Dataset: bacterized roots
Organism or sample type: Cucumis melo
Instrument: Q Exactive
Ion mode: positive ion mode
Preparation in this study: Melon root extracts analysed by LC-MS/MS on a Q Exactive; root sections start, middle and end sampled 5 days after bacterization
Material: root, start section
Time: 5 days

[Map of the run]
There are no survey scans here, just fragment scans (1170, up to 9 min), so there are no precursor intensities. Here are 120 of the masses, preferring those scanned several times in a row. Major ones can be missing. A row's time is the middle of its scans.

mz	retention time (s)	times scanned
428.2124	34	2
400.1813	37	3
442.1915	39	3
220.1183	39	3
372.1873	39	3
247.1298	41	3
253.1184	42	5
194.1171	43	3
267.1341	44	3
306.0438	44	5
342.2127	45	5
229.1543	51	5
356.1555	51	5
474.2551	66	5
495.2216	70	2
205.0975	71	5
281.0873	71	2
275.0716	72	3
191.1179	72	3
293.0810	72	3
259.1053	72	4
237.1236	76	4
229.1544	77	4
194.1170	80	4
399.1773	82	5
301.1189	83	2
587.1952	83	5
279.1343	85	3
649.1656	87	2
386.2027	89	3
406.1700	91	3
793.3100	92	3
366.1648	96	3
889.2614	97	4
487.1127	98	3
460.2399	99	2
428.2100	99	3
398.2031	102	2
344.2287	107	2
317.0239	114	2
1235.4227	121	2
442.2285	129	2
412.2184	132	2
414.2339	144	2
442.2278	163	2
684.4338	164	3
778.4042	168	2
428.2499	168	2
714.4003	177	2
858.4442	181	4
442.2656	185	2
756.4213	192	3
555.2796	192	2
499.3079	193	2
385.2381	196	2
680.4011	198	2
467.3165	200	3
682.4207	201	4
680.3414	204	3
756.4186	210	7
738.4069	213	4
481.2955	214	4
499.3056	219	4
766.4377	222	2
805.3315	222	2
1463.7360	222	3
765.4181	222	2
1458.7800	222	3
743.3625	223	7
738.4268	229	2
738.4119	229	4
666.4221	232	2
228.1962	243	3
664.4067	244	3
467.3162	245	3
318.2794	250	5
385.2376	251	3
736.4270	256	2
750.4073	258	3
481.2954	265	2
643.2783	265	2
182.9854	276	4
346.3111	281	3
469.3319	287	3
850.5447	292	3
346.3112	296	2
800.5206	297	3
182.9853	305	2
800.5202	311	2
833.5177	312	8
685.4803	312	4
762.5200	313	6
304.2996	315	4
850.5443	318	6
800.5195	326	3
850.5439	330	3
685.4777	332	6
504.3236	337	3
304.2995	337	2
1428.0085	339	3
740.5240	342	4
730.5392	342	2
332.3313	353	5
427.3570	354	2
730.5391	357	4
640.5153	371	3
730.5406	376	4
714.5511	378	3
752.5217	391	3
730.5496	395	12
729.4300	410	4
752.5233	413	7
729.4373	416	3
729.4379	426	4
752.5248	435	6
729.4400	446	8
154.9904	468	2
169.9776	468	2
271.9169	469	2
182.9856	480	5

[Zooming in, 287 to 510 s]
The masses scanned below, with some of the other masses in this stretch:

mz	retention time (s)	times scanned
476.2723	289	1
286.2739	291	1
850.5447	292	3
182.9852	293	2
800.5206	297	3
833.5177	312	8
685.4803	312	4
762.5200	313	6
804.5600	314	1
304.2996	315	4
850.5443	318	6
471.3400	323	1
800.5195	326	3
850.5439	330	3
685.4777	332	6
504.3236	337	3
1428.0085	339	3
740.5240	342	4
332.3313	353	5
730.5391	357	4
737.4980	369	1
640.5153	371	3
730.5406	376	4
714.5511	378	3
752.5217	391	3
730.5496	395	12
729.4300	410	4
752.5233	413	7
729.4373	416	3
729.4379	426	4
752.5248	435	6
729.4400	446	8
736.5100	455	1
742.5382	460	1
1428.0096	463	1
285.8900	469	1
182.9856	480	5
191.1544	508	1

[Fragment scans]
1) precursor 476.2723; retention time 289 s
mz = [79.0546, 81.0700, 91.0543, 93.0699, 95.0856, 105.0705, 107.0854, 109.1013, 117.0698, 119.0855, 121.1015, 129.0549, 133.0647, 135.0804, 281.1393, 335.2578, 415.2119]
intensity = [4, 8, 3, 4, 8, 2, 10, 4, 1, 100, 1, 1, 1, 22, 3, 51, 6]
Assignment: Low-mass fragments fit 135.0804 C9H11O+, 119.0855 C9H11+, 107.0854 C8H11+, 95.0856 C7H11+, 81.0700 C6H9+. Formula: undetermined. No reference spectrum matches.

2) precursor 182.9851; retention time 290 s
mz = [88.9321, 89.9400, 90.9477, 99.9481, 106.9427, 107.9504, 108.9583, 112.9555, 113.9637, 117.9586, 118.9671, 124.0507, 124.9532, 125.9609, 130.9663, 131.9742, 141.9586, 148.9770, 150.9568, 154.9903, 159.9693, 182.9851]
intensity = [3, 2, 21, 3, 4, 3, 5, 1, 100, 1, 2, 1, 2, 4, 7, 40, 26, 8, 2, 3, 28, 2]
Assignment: Reads as inorganic or metal-containing ion.

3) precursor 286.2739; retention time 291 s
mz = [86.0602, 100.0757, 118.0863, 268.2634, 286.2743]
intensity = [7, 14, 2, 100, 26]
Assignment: Likely formula C17H35NO2 ([M+H]+, ion C17H36NO2+).
Annotated peaks:
- m/z 286.2743 C17H36NO2+ (precursor)
- m/z 268.2634 C17H34NO+ (loss of H2O)
- m/z 100.0757 C5H10NO+
- m/z 86.0602 C4H8NO+

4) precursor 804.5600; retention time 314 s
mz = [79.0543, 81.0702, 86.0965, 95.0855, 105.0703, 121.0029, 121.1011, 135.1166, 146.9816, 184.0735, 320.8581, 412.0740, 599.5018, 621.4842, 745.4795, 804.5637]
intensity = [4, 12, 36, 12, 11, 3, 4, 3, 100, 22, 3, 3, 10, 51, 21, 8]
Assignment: Low-mass fragments fit 105.0703 C8H9+, 95.0855 C7H11+, 86.0965 C5H12N+, 81.0702 C6H9+. Formula: undetermined. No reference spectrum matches.

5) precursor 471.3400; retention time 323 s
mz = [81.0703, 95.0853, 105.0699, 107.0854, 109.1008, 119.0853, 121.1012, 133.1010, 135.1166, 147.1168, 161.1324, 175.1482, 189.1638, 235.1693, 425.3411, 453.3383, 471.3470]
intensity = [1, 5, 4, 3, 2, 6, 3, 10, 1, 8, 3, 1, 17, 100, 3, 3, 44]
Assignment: Low-mass fragments fit 147.1168 C11H15+, 133.1010 C10H13+, 119.0853 C9H11+. Formula: undetermined. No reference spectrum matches.

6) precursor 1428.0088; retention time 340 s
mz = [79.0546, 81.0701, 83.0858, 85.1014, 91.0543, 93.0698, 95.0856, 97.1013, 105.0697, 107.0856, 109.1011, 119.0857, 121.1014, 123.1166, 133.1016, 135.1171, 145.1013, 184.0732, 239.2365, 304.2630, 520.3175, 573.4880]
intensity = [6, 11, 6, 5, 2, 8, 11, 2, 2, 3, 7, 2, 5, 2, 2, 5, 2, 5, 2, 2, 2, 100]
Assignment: The ion is C78H145N2O16P2+. This ion alone may not settle the call. Some main peaks are unassigned, so the spectrum may be mixed.

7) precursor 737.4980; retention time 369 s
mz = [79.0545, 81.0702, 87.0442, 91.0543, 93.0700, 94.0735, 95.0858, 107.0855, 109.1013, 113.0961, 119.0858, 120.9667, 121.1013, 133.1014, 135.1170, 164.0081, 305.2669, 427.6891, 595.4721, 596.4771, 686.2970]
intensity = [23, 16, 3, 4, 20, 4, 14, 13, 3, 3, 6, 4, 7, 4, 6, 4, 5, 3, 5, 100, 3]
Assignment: Best ion formula, uncertain: C41H71NO8P+. What was isolated is the M+1 isotope of that ion.

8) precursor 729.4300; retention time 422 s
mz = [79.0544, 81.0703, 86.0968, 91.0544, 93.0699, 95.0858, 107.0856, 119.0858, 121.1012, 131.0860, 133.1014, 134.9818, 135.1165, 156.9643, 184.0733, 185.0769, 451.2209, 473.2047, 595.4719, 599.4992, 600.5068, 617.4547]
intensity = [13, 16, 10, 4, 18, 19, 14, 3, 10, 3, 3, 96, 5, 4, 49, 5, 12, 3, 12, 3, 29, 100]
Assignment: Low-mass fragments fit 121.1012 C9H13+, 107.0856 C8H11+, 95.0858 C7H11+, 93.0699 C7H9+, 86.0968 C5H12N+, 81.0703 C6H9+, 79.0544 C6H7+. Formula: undetermined. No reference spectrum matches.

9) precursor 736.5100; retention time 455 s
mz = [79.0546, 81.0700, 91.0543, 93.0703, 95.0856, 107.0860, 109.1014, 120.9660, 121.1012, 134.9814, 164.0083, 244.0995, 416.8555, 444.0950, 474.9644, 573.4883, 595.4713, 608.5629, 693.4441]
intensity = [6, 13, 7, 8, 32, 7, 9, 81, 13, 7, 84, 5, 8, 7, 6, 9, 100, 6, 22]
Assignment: Low-mass fragments fit 121.1012 C9H13+, 109.1014 C8H13+, 107.0860 C8H11+, 95.0856 C7H11+, 93.0703 C7H9+, 91.0543 C7H7+, 81.0700 C6H9+, 79.0546 C6H7+. Formula: undetermined. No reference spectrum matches.

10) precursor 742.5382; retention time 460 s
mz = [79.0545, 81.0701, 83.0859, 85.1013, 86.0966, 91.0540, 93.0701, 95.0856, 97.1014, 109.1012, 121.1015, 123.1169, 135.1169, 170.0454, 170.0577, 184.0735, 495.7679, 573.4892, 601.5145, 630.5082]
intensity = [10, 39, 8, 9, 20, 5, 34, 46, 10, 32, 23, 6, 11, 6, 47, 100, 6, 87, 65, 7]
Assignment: The ion is C41H77NO8P+. Class: Glycerophospholipids. A better scan would help confirm this.
Annotated peaks:
- m/z 630.5082 C39H68NO5+
- m/z 573.4892 C37H65O4+
- m/z 184.0735 C5H15NO4P+
- m/z 170.0577 C4H13NO4P+
- m/z 170.0454 C7H8NO4+
- m/z 135.1169 C10H15+
- m/z 123.1169 C9H15+
- m/z 121.1015 C9H13+
- m/z 109.1012 C8H13+
- m/z 97.1014 C7H13+
- m/z 95.0856 C7H11+
- m/z 93.0701 C7H9+
- m/z 91.0540 C7H7+
- m/z 86.0966 C5H12N+
- m/z 85.1013 C6H13+
- m/z 83.0859 C6H11+
- m/z 81.0701 C6H9+
- m/z 79.0545 C6H7+

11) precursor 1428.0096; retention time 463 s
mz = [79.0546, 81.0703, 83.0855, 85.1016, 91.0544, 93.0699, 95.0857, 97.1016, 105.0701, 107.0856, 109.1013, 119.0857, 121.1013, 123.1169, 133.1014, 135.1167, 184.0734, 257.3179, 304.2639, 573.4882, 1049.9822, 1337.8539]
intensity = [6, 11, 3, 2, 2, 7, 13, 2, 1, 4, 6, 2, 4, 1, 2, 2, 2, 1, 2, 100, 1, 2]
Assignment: The ion is C78H145N2O16P2+. This ion alone may not settle the call. Some main peaks are unassigned, so the spectrum may be mixed.

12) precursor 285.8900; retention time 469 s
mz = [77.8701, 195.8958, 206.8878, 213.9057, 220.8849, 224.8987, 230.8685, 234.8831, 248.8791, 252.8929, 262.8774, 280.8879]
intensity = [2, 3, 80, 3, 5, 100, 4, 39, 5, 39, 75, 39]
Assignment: Reads as inorganic or metal-containing ion.

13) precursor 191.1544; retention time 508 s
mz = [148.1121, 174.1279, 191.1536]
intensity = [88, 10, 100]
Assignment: Likely formula C12H18N2 ([M+H]+, ion C12H19N2+).
Annotated peaks:
- m/z 191.1536 C12H19N2+ (precursor)
- m/z 174.1279 C12H16N+ (loss of NH3)
- m/z 148.1121 C10H14N+ (loss of C2H5N)

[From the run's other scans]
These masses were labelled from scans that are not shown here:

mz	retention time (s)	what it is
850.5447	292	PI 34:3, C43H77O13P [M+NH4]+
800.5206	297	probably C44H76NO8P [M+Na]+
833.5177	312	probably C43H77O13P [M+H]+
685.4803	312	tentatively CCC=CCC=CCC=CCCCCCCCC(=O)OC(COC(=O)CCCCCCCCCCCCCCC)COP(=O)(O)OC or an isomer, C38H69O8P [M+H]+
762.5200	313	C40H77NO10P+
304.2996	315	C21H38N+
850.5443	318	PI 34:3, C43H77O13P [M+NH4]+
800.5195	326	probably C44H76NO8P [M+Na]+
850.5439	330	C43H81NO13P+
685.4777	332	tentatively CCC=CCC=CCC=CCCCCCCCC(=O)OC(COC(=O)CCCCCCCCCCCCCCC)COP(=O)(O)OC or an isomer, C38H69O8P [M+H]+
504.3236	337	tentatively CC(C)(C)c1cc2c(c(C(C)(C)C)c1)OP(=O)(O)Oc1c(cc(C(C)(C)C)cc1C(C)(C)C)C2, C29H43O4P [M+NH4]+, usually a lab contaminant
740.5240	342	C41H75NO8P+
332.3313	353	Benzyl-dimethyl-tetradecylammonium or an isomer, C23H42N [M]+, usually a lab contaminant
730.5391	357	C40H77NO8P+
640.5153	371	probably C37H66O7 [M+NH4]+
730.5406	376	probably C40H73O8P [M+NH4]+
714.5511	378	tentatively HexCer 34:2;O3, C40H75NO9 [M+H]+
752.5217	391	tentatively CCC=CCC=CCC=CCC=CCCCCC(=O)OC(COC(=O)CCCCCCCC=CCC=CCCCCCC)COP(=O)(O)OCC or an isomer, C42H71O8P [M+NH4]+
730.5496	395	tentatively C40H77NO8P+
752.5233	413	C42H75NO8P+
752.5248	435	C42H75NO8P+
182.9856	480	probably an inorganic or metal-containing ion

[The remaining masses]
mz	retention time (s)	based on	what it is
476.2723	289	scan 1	unknown
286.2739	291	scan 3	probably C17H35NO2 [M+H]+
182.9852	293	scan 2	probably an inorganic or metal-containing ion
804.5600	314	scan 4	unknown
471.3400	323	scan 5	unknown
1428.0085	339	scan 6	probably C78H145N2O16P2+ (the spectrum may be mixed)
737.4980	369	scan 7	perhaps an isotope peak of C41H71NO8P+
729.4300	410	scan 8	unknown
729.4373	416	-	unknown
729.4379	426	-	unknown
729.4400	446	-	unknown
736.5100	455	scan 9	unknown
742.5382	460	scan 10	probably C41H77NO8P+
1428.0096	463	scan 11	probably C78H145N2O16P2+ (the spectrum may be mixed)
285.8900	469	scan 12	probably an inorganic or metal-containing ion
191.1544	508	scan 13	probably C12H18N2 [M+H]+